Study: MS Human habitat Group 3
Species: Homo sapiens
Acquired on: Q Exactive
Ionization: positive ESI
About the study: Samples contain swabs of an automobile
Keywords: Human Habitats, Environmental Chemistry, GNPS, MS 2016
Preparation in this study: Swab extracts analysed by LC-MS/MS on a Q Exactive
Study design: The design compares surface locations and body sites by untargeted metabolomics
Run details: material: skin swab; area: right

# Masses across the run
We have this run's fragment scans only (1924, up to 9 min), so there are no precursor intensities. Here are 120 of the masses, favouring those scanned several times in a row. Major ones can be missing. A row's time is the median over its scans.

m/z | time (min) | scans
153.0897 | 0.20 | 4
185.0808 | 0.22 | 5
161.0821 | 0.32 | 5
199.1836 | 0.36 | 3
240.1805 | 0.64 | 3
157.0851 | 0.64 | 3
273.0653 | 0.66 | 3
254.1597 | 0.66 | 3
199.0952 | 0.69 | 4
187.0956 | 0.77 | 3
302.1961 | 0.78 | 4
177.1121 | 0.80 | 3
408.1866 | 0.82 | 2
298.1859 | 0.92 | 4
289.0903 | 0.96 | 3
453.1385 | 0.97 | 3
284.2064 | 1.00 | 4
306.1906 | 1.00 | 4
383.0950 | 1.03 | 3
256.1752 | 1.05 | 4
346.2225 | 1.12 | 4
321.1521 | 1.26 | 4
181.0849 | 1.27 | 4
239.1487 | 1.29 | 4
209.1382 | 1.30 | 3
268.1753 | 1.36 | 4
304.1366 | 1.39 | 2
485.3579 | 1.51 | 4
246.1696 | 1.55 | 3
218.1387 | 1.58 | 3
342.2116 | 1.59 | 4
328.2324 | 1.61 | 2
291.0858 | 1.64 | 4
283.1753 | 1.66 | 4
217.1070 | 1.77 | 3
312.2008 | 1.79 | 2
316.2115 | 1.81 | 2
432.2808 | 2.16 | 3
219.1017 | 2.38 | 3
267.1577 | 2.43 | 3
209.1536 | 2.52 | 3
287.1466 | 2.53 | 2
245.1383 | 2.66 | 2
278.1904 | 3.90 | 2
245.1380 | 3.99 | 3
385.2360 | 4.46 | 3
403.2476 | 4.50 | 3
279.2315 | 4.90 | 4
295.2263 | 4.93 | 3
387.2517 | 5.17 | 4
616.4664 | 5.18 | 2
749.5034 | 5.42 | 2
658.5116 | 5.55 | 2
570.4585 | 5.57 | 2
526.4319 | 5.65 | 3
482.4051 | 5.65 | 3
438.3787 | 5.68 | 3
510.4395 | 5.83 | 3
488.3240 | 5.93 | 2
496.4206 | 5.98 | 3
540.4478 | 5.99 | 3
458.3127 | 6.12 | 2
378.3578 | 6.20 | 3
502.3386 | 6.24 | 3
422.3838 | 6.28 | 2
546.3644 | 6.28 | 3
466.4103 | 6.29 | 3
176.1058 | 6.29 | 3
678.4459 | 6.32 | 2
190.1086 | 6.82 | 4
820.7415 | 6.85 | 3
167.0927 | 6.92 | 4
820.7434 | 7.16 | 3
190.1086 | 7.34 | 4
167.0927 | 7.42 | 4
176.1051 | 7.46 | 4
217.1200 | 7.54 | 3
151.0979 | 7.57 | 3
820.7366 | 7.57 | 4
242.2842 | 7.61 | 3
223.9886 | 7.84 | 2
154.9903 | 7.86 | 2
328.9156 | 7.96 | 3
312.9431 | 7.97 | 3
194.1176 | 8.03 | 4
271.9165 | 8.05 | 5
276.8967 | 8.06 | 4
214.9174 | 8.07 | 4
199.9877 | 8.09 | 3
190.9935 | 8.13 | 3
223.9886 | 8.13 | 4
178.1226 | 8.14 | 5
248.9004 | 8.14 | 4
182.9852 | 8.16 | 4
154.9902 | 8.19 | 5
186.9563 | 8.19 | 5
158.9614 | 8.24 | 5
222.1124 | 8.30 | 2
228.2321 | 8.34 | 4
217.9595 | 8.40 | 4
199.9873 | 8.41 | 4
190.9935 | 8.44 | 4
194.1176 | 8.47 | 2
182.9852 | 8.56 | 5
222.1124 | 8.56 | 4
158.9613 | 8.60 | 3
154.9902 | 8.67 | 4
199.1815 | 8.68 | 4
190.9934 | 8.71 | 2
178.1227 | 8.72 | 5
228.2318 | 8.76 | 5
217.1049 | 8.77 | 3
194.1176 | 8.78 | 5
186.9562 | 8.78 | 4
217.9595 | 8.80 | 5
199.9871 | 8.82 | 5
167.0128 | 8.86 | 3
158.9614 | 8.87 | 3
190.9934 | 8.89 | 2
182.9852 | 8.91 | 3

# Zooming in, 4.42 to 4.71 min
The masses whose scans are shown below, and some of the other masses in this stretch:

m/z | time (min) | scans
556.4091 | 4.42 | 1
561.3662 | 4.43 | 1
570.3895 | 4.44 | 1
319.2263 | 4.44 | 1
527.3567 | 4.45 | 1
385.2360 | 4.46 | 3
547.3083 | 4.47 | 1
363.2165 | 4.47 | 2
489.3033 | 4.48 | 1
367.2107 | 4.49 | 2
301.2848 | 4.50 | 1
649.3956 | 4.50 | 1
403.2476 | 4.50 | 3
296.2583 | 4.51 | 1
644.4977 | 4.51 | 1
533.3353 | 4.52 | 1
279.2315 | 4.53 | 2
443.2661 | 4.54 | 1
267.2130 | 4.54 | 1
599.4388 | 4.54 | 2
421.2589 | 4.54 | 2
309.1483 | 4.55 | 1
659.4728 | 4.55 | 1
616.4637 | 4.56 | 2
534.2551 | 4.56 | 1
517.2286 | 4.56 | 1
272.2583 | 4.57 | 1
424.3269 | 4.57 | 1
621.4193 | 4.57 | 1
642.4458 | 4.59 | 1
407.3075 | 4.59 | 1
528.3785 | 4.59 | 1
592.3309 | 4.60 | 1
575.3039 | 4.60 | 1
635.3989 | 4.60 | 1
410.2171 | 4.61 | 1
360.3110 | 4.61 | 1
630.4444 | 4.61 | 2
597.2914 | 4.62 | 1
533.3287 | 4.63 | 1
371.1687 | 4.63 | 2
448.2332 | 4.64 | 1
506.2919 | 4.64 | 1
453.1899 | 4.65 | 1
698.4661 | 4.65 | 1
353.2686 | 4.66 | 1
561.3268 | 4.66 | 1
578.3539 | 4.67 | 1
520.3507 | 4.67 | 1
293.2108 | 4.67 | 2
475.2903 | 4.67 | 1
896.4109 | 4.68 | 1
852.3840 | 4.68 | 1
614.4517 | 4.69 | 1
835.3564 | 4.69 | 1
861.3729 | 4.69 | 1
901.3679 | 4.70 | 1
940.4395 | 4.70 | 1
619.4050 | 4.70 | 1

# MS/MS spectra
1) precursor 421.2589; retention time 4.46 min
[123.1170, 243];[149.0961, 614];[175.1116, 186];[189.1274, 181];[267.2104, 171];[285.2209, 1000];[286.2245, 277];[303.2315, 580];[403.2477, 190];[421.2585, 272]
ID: C24H37O6+; most likely C24H36O6 as [M+H]+. No structure assigned.
Assigned peaks: 123.1170 C9H15+; 149.0961 C10H13O+; 175.1116 C12H15O+; 189.1274 C13H17O+; 267.2104 C20H27+; 285.2209 C20H29O+; 303.2315 C20H31O2+; 403.2477 C24H35O5+ (H2O lost); 421.2585 C24H37O6+ (precursor)

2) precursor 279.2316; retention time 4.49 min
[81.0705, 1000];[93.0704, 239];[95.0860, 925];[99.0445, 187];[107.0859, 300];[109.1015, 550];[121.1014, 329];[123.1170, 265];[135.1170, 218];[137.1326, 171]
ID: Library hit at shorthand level: FA 18:3 | C18H30O2 | [M+H]+. Compound class: fatty acid.
Assigned peaks: 81.0705 C6H9+; 93.0704 C7H9+; 95.0860 C7H11+; 107.0859 C8H11+; 109.1015 C8H13+; 121.1014 C9H13+; 123.1170 C9H15+; 135.1170 C10H15+; 137.1326 C10H17+

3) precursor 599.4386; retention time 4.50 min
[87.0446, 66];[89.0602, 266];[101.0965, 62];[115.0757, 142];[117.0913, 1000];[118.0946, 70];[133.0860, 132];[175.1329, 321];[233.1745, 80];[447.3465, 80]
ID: [M+H]+ of C30H62O11; a weak lead is PPG (10), CC(O)COC(C)COC(C)COC(C)COC(C)COC(C)COC(C)COC(C)COC(C)COC(C)CO or something close to it.
Assigned peaks: 87.0446 C4H7O2+; 89.0602 C4H9O2+; 101.0965 C6H13O+; 115.0757 C6H11O2+; 117.0913 C6H13O2+; 175.1329 C9H19O3+; 233.1745 C12H25O4+
Possible structures for C30H62O11 [M+H]+ (probability): PPG (10), CC(O)COC(C)COC(C)COC(C)COC(C)COC(C)COC(C)COC(C)COC(C)COC(C)CO 0.29; not listed 0.71

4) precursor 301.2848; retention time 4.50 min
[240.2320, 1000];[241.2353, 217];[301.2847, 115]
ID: [M+H]+ of C17H36N2O2; probably lauramidopropyl dimethylamine oxide, CCCCCCCCCCCC(=O)NCCC[N+](C)(C)[O-] or a near isomer. Class: Fatty Acyls.
Assigned peaks: 240.2320 C15H30NO+ (C2H7NO lost); 301.2847 C17H37N2O2+ (precursor)

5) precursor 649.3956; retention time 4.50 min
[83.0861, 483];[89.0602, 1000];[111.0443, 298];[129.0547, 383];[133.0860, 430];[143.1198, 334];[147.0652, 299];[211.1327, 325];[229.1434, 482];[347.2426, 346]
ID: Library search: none. No confident formula. Small ions: 111.0443 C6H7O2+, 89.0602 C4H9O2+, 83.0861 C6H11+. Often a marker: 89.0602 (polyethylene glycol unit); isomers are possible.

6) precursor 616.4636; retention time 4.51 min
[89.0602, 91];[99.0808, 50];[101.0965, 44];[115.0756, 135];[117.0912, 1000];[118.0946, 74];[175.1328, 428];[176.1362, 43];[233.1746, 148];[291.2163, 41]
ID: Appears at about the same time as scan 3, and together they fit one molecule, C30H62O11, as [M+H]+ there and [M+NH4]+ here. [M+NH4]+ of C30H62O11: PPG (10), CC(O)COC(C)COC(C)COC(C)COC(C)COC(C)COC(C)COC(C)COC(C)COC(C)CO, or an isomer much like it. Class: Organooxygen compounds.
Assigned peaks: 89.0602 C4H9O2+; 99.0808 C6H11O+; 101.0965 C6H13O+; 115.0756 C6H11O2+; 117.0912 C6H13O2+; 175.1328 C9H19O3+; 233.1746 C12H25O4+; 291.2163 C15H31O5+
Possible structures for C30H62O11 [M+NH4]+ (probability): PPG (10), CC(O)COC(C)COC(C)COC(C)COC(C)COC(C)COC(C)COC(C)COC(C)COC(C)CO 0.47; CC(O)COC(C)COC(C)COC(C)COC(C)COCC(C)OCC(C)OCC(C)OCC(C)OCC(C)O 0.10; not listed 0.43

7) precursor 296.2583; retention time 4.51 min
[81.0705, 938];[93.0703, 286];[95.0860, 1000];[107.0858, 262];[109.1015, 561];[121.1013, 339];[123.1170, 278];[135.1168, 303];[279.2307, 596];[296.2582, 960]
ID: Elutes with scan 2, and together they fit one molecule, C18H30O2, as [M+H]+ there and [M+NH4]+ here. The ion is then C18H34NO2+.
Assigned peaks: 81.0705 C6H9+; 93.0703 C7H9+; 95.0860 C7H11+; 107.0858 C8H11+; 109.1015 C8H13+; 121.1013 C9H13+; 123.1170 C9H15+; 135.1168 C10H15+; 296.2582 C18H34NO2+ (precursor)

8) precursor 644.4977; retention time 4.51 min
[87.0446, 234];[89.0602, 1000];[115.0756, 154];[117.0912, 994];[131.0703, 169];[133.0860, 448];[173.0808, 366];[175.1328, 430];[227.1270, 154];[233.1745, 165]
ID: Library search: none. No confident formula. Small ions: 117.0912 C6H13O2+, 115.0756 C6H11O2+, 89.0602 C4H9O2+, 87.0446 C4H7O2+. Often a marker: 89.0602 (polyethylene glycol unit); isomers are possible.

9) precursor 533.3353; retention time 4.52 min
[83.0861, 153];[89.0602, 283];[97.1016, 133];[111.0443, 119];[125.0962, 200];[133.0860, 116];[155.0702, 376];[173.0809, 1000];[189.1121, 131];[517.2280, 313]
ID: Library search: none. No confident formula. Small ions: 111.0443 C6H7O2+, 97.1016 C7H13+, 89.0602 C4H9O2+, 83.0861 C6H11+. Often a marker: 89.0602 (polyethylene glycol unit); isomers are possible.

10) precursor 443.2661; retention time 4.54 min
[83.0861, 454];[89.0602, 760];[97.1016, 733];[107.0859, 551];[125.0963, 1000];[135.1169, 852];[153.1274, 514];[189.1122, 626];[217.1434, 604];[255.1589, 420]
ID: Best ion formula, uncertain: C23H39O8+. Possibly formed in the source.
Assigned peaks: 83.0861 C6H11+; 89.0602 C4H9O2+; 97.1016 C7H13+; 107.0859 C8H11+; 125.0963 C8H13O+; 135.1169 C10H15+; 153.1274 C10H17O+; 189.1122 C9H17O4+; 217.1434 C11H21O4+; 255.1589 C14H23O4+

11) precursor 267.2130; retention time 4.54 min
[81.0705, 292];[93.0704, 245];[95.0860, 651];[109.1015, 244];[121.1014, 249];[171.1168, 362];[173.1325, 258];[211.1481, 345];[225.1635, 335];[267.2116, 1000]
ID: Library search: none. No confident formula. Small ions: 121.1014 C9H13+, 109.1015 C8H13+, 95.0860 C7H11+, 93.0704 C7H9+, 81.0705 C6H9+.

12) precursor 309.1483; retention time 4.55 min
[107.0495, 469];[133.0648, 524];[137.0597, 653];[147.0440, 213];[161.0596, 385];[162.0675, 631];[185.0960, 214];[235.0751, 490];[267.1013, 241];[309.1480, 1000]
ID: Composition C20H21O3+; not identified further.
Assigned peaks: 107.0495 C7H7O+; 133.0648 C9H9O+; 137.0597 C8H9O2+; 147.0440 C9H7O2+; 161.0596 C10H9O2+; 162.0675 C10H10O2+•; 185.0960 C13H13O+; 235.0751 C16H11O2+ (C4H10O lost); 267.1013 C17H15O3+ (C3H6 lost); 309.1480 C20H21O3+ (precursor)

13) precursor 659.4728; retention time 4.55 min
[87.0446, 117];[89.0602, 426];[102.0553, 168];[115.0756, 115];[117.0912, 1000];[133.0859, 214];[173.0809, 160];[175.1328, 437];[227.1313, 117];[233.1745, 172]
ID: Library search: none. No confident formula. Small ions: 117.0912 C6H13O2+, 115.0756 C6H11O2+, 102.0553 C4H8NO2+, 89.0602 C4H9O2+, 87.0446 C4H7O2+. Often a marker: 89.0602 (polyethylene glycol unit); isomers are possible.

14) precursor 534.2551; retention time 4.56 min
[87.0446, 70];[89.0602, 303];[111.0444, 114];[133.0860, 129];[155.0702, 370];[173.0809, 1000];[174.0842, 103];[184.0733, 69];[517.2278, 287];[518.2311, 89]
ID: C24H40NO12+; most likely C24H36O12 as [M+NH4]+. No structure assigned.
Assigned peaks: 87.0446 C4H7O2+; 89.0602 C4H9O2+; 111.0444 C6H7O2+; 155.0702 C8H11O3+; 173.0809 C8H13O4+; 517.2278 C24H37O12+ (NH3 lost)
Possible structures for C24H36O12 [M+NH4]+ (probability): O=C1CCCCC(=O)OCCOC(=O)CCCCC(=O)OCCOC(=O)CCCCC(=O)OCCO1 (in silico) 0.22; not listed 0.78

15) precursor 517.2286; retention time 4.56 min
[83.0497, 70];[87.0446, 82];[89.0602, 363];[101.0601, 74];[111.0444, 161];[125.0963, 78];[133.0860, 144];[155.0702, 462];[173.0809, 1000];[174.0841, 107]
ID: Comes out with scan 14, and the two masses fit one molecule, C24H36O12, as [M+NH4]+ there and [M+H]+ here. So this ion is probably C24H37O12+.
Assigned peaks: 83.0497 C5H7O+; 87.0446 C4H7O2+; 89.0602 C4H9O2+; 101.0601 C5H9O2+; 111.0444 C6H7O2+; 125.0963 C8H13O+; 155.0702 C8H11O3+; 173.0809 C8H13O4+
Possible structures for C24H36O12 [M+H]+ (probability): O=C1CCCCC(=O)OCCOC(=O)CCCCC(=O)OCCOC(=O)CCCCC(=O)OCCO1 (in silico) 0.20; not listed 0.80

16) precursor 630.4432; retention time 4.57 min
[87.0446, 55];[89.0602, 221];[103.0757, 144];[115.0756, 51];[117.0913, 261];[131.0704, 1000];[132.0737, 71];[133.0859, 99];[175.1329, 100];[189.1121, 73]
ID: C30H64NO12+; most likely C30H60O12 as [M+NH4]+. No structure assigned. A better scan would help confirm this.
Assigned peaks: 87.0446 C4H7O2+; 89.0602 C4H9O2+; 103.0757 C5H11O2+; 115.0756 C6H11O2+; 117.0913 C6H13O2+; 131.0704 C6H11O3+; 175.1329 C9H19O3+; 189.1121 C9H17O4+
Possible structures for C30H60O12 [M+NH4]+ (probability): CC(O)COC(C)COC(C)COC(C)COC(C)COC(C)COC(C)COC(C)COC(C)COC(C)C(=O)O (in silico) 0.07; CC(O)COC(C)COC(C)COC(C)COC(C)COC(C)COC(C)COC(C)COC(C)COCCC(=O)O 0.05; not listed 0.88

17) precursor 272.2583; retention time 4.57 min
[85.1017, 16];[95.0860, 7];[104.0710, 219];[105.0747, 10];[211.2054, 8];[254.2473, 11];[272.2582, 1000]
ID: [M+H]+ of C16H33NO2; probably 2-(Dodecyldimethylammonio)acetate, CCCCCCCCCCCC[N+](C)(C)CC(=O)[O-] or a near isomer. Class: Carboxylic acids and derivatives.
Assigned peaks: 85.1017 C6H13+; 104.0710 C4H10NO2+; 254.2473 C16H32NO+ (H2O lost); 272.2582 C16H34NO2+ (precursor)

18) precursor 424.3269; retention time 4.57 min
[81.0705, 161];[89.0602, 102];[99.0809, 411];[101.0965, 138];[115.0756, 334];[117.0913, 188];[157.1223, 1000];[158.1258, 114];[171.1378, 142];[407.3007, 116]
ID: C21H46NO7+; most likely C21H42O7 as [M+NH4]+. No structure assigned.
Assigned peaks: 81.0705 C6H9+; 89.0602 C4H9O2+; 99.0809 C6H11O+; 101.0965 C6H13O+; 115.0756 C6H11O2+; 117.0913 C6H13O2+; 157.1223 C9H17O2+; 171.1378 C10H19O2+; 407.3007 C21H43O7+ (NH3 lost)
Possible structures for C21H42O7 [M+NH4]+ (probability): C=CCOCC(C)OCC(C)OCC(C)OCC(C)OCC(C)OCC(C)O 0.17; C=CCOCCCOCCCOCCCOCCCOCCCOCCCO (in silico) 0.04; not listed 0.79

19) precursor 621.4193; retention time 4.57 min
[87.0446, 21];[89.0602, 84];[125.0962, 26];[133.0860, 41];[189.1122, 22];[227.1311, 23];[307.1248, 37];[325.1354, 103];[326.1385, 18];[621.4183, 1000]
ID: Appears at about the same time as scan 6, and together they fit one molecule, C30H62O11, as [M+NH4]+ there and [M+Na]+ here. So this ion is probably C30H62NaO11+.
Assigned peaks: 87.0446 C4H7O2+; 89.0602 C4H9O2+; 125.0962 C8H13O+; 189.1122 C9H17O4+; 621.4183 C30H62NaO11+ (precursor)

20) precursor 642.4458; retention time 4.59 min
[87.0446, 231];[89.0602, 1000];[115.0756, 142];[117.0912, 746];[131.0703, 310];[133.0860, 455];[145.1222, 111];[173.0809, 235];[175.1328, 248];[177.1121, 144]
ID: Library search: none. Formula candidates: C35H65NO7P+, score 0.11. Small ions: 117.0912 C6H13O2+, 115.0756 C6H11O2+, 89.0602 C4H9O2+, 87.0446 C4H7O2+. Often a marker: 89.0602 (polyethylene glycol unit); isomers are possible.

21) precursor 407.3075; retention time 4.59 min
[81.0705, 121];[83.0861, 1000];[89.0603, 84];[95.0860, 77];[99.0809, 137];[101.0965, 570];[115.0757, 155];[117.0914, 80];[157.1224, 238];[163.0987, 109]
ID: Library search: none. Formula candidates: C27H39N2O+, score 0.09. Small ions: 117.0914 C6H13O2+, 115.0757 C6H11O2+, 101.0965 C6H13O+, 99.0809 C6H11O+, 95.0860 C7H11+, 89.0603 C4H9O2+, 83.0861 C6H11+, 81.0705 C6H9+.

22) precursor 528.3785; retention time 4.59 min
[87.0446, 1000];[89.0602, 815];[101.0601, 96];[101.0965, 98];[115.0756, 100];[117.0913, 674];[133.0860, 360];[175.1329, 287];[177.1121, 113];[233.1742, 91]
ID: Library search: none. No confident formula. Small ions: 117.0913 C6H13O2+, 115.0756 C6H11O2+, 101.0965 C6H13O+, 101.0601 C5H9O2+, 89.0602 C4H9O2+, 87.0446 C4H7O2+. Often a marker: 89.0602 (polyethylene glycol unit); isomers are possible.

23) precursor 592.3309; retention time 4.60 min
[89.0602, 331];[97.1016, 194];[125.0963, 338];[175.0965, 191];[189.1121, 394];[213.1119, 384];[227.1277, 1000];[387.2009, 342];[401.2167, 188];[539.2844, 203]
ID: Best ion formula, uncertain: C28H50NO12+.
Assigned peaks: 89.0602 C4H9O2+; 97.1016 C7H13+; 125.0963 C8H13O+; 175.0965 C8H15O4+; 189.1121 C9H17O4+; 213.1119 C11H17O4+; 227.1277 C12H19O4+; 387.2009 C19H31O8+; 401.2167 C20H33O8+; 539.2844 C28H43O10+ (2 H2O + NH3 lost)

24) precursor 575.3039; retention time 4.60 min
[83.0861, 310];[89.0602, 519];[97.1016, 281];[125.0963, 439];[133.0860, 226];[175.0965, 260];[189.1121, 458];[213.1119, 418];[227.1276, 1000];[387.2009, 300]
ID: Best ion formula, uncertain: C28H47O12+.
Assigned peaks: 83.0861 C6H11+; 89.0602 C4H9O2+; 97.1016 C7H13+; 125.0963 C8H13O+; 175.0965 C8H15O4+; 189.1121 C9H17O4+; 213.1119 C11H17O4+; 227.1276 C12H19O4+; 387.2009 C19H31O8+

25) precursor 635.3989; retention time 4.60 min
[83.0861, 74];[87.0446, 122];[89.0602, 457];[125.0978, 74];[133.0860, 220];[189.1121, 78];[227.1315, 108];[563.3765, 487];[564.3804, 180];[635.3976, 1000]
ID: Comes out with scan 16, and together they fit one molecule, C30H60O12, as [M+NH4]+ there and [M+Na]+ here. So this ion is probably C30H60NaO12+.
Assigned peaks: 83.0861 C6H11+; 87.0446 C4H7O2+; 89.0602 C4H9O2+; 189.1121 C9H17O4+; 563.3765 C27H56NaO10+ (C3H4O2 lost); 635.3976 C30H60NaO12+ (precursor)

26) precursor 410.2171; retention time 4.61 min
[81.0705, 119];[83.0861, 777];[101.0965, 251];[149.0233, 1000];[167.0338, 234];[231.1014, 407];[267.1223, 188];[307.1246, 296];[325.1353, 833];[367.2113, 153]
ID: Reads as metal adduct ion.

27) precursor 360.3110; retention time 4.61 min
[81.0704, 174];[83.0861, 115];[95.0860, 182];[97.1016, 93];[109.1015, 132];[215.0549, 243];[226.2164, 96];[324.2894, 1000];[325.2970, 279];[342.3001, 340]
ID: Best ion formula, uncertain: C20H42NO4+.
Assigned peaks: 81.0704 C6H9+; 83.0861 C6H11+; 95.0860 C7H11+; 97.1016 C7H13+; 109.1015 C8H13+; 226.2164 C14H28NO+; 324.2894 C20H38NO2+ (2 H2O lost); 342.3001 C20H40NO3+ (H2O lost)

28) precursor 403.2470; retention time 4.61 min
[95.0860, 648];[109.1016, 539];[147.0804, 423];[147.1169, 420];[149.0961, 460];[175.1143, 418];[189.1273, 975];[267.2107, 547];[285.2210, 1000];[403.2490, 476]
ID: Elutes with scan 1, and together they fit one molecule, C24H36O6, as [M+H]+ there and [M+H-H2O]+ here. So this ion is probably C24H35O5+.
Assigned peaks: 95.0860 C7H11+; 109.1016 C8H13+; 147.0804 C10H11O+; 147.1169 C11H15+; 149.0961 C10H13O+; 189.1273 C13H17O+; 267.2107 C20H27+; 285.2210 C20H29O+; 403.2490 C24H35O5+ (precursor)

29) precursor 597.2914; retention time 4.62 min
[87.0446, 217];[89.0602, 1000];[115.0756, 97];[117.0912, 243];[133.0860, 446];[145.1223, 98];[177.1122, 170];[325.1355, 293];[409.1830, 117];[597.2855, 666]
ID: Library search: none. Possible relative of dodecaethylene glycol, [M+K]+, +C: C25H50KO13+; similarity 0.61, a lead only. No confident formula. Small ions: 117.0912 C6H13O2+, 115.0756 C6H11O2+, 89.0602 C4H9O2+, 87.0446 C4H7O2+. Often a marker: 89.0602 (polyethylene glycol unit); isomers are possible.

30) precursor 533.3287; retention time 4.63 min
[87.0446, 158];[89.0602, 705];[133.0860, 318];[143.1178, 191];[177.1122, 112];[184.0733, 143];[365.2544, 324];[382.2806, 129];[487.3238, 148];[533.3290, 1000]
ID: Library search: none. No confident formula. Neutral losses: CH2O2 to 487.3238. Small ions: 89.0602 C4H9O2+, 87.0446 C4H7O2+. Often a marker: 89.0602 (polyethylene glycol unit); isomers are possible.

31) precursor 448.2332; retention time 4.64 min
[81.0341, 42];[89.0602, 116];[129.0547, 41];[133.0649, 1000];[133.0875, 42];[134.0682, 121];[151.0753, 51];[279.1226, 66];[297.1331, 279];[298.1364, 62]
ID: C24H34NO7+; most likely C24H30O7 as [M+NH4]+. No structure assigned. Class: Benzene and substituted derivatives.
Assigned peaks: 81.0341 C5H5O+; 129.0547 C6H9O3+; 133.0649 C9H9O+; 151.0753 C9H11O2+; 279.1226 C15H19O5+; 297.1331 C15H21O6+

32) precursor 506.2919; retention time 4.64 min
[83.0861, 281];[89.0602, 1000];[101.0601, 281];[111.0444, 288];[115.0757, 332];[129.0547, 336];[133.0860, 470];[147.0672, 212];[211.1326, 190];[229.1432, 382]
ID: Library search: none. No confident formula. Small ions: 115.0757 C6H11O2+, 111.0444 C6H7O2+, 101.0601 C5H9O2+, 89.0602 C4H9O2+, 83.0861 C6H11+. Often a marker: 89.0602 (polyethylene glycol unit); isomers are possible.

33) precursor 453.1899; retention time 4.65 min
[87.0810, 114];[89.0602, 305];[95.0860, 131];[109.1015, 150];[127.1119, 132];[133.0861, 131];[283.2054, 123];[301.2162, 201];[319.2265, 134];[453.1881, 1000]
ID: Appears at about the same time as scan 31, and together they fit one molecule, C24H30O7, as [M+NH4]+ there and [M+Na]+ here. Going by this scan only: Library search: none. Formula candidates: C26H29O7+, score 0.76. If C26H29O7+: fragments: 127.1119 C8H15O+, 109.1015 C8H13+, 95.0860 C7H11+, 87.0810 C5H11O+.

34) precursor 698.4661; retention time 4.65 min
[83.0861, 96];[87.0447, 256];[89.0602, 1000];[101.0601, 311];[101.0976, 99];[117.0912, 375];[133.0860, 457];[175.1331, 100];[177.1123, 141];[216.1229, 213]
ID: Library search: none. Formula candidates: C38H68NO8S+, score 0.17. Small ions: 117.0912 C6H13O2+, 101.0601 C5H9O2+, 89.0602 C4H9O2+, 87.0447 C4H7O2+, 83.0861 C6H11+. Often a marker: 89.0602 (polyethylene glycol unit); isomers are possible.

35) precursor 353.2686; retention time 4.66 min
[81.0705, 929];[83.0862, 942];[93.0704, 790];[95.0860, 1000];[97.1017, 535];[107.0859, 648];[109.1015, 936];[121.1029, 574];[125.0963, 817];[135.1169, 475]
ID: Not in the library, but it fragments like FA 18:2;O offset by +56.0262 = +C3H4O. Likely C21H36O4, observed as [M+H]+. The link is tentative.
Assigned peaks: 81.0705 C6H9+; 83.0862 C6H11+; 93.0704 C7H9+; 95.0860 C7H11+; 97.1017 C7H13+; 107.0859 C8H11+; 109.1015 C8H13+; 125.0963 C8H13O+; 135.1169 C10H15+

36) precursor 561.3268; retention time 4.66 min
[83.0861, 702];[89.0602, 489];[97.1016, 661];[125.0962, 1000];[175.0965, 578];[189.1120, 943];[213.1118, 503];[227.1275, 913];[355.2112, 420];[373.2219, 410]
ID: Best ion formula, uncertain: C28H49O11+.
Assigned peaks: 83.0861 C6H11+; 89.0602 C4H9O2+; 97.1016 C7H13+; 125.0962 C8H13O+; 175.0965 C8H15O4+; 189.1120 C9H17O4+; 213.1118 C11H17O4+; 227.1275 C12H19O4+; 355.2112 C19H31O6+; 373.2219 C19H33O7+

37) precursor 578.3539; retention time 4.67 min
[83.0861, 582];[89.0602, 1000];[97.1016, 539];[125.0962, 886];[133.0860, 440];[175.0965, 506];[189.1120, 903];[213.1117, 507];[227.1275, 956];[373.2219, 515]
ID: Best ion formula, uncertain: C28H52NO11+.
Assigned peaks: 83.0861 C6H11+; 89.0602 C4H9O2+; 97.1016 C7H13+; 125.0962 C8H13O+; 175.0965 C8H15O4+; 189.1120 C9H17O4+; 213.1117 C11H17O4+; 227.1275 C12H19O4+; 373.2219 C19H33O7+

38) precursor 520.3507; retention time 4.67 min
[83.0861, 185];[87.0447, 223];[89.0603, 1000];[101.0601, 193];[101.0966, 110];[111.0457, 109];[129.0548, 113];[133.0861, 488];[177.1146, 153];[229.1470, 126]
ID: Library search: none. No confident formula. Small ions: 129.0548 C6H9O3+, 101.0966 C6H13O+, 101.0601 C5H9O2+, 89.0603 C4H9O2+, 87.0447 C4H7O2+, 83.0861 C6H11+. Often a marker: 89.0603 (polyethylene glycol unit); isomers are possible.

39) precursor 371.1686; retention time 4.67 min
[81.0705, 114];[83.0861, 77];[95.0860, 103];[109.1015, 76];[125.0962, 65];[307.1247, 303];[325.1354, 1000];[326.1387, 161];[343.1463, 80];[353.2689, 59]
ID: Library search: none. No confident formula. Small ions: 109.1015 C8H13+, 95.0860 C7H11+, 83.0861 C6H11+, 81.0705 C6H9+.

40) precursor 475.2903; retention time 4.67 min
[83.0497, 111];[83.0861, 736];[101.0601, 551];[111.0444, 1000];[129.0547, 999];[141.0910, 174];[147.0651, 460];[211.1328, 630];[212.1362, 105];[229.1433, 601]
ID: C24H43O9+; most likely C24H42O9 as [M+H]+. No structure assigned.
Assigned peaks: 83.0497 C5H7O+; 83.0861 C6H11+; 101.0601 C5H9O2+; 111.0444 C6H7O2+; 129.0547 C6H9O3+; 141.0910 C8H13O2+; 147.0651 C6H11O4+; 211.1328 C12H19O3+; 229.1433 C12H21O4+
Possible structures for C24H42O9 [M+H]+ (probability): O=C(O)CCCCC(=O)OCCCCCCOC(=O)CCCCC(=O)OCCCCCCO (in silico) 0.12; not listed 0.88

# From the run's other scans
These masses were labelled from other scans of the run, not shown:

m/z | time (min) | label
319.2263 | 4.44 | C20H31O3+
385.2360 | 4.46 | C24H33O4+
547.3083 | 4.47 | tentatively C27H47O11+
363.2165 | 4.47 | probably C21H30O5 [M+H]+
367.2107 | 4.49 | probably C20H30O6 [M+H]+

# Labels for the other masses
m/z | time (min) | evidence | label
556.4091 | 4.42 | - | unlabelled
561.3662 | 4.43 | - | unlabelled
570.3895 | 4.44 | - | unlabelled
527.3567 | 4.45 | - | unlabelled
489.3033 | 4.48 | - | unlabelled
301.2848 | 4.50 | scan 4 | likely lauramidopropyl dimethylamine oxide or an isomer, C17H36N2O2 [M+H]+, usually a lab contaminant
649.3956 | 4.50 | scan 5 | unlabelled
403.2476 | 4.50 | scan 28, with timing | probably [M+H-H2O]+ of the molecule that gives 421.2589 (C24H36O6)
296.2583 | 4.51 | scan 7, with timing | probably [M+NH4]+ of the molecule that gives 279.2315 (putatively FA 18:3)
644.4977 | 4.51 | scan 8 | unlabelled
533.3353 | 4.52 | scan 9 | unlabelled
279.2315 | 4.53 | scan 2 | putatively FA 18:3, C18H30O2 [M+H]+
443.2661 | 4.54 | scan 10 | tentatively C23H39O8+
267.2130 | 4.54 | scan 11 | unlabelled
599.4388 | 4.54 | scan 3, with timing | probably [M+H]+ of the molecule that gives 616.4637 (PPG (10) or an isomer), usually a lab contaminant
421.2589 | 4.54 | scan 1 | probably C24H36O6 [M+H]+
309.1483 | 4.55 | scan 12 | C20H21O3+
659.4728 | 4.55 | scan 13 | unlabelled
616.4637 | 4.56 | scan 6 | PPG (10) or an isomer, C30H62O11 [M+NH4]+, usually a lab contaminant
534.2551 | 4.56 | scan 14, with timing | probably [M+NH4]+ of the molecule that gives 517.2286 (C24H36O12)
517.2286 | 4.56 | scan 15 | probably C24H36O12 [M+H]+
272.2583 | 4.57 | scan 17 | likely 2-(Dodecyldimethylammonio)acetate or an isomer, C16H33NO2 [M+H]+, usually a lab contaminant
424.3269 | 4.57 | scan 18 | probably C21H42O7 [M+NH4]+
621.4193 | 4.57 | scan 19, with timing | probably [M+Na]+ of the molecule that gives 616.4637 (PPG (10) or an isomer), usually a lab contaminant
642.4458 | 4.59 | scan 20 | unlabelled
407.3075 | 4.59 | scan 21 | unlabelled
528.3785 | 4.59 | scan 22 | unlabelled
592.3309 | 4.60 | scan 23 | tentatively C28H50NO12+
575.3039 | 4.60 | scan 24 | tentatively C28H47O12+
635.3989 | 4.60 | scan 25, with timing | probably [M+Na]+ of the molecule that gives 630.4444 (C30H60O12)
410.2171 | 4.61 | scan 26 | probably a metal adduct ion
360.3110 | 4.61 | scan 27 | tentatively C20H42NO4+
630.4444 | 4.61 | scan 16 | probably C30H60O12 [M+NH4]+
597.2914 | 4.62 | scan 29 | unlabelled
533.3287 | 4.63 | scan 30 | unlabelled
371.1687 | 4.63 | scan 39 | unlabelled
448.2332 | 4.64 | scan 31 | probably C24H30O7 [M+NH4]+
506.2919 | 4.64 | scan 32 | unlabelled
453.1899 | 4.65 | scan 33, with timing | probably [M+Na]+ of the molecule that gives 448.2332 (C24H30O7)
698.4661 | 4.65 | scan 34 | unlabelled
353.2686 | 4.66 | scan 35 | probably C21H36O4 [M+H]+
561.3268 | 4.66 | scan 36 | tentatively C28H49O11+
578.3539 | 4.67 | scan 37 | tentatively C28H52NO11+
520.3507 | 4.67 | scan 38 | unlabelled
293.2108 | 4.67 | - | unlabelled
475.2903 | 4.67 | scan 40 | probably C24H42O9 [M+H]+
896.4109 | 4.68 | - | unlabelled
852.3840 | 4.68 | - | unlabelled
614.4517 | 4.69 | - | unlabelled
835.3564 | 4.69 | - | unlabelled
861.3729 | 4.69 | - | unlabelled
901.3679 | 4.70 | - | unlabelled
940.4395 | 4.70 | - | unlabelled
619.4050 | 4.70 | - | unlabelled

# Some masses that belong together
- At 4.53 min, 2 masses probably come from one molecule, putatively FA 18:3 (C18H30O2): 279.2315 [M+H]+ and 296.2583 [M+NH4]+.
- At 4.54 min, 2 masses probably come from one molecule, C24H36O6: 421.2589 [M+H]+ and 403.2476 [M+H-H2O]+.
- At 4.56 min, 3 masses probably come from one molecule, PPG (10) or an isomer (C30H62O11), usually a lab contaminant: 616.4637 [M+NH4]+, 599.4388 [M+H]+ and 621.4193 [M+Na]+.
- At 4.56 min, 2 masses probably come from one molecule, C24H36O12: 517.2286 [M+H]+ and 534.2551 [M+NH4]+.
- At 4.61 min, 2 masses probably come from one molecule, C30H60O12: 630.4444 [M+NH4]+ and 635.3989 [M+Na]+.
- At 4.64 min, 2 masses probably come from one molecule, C24H30O7: 448.2332 [M+NH4]+ and 453.1899 [M+Na]+.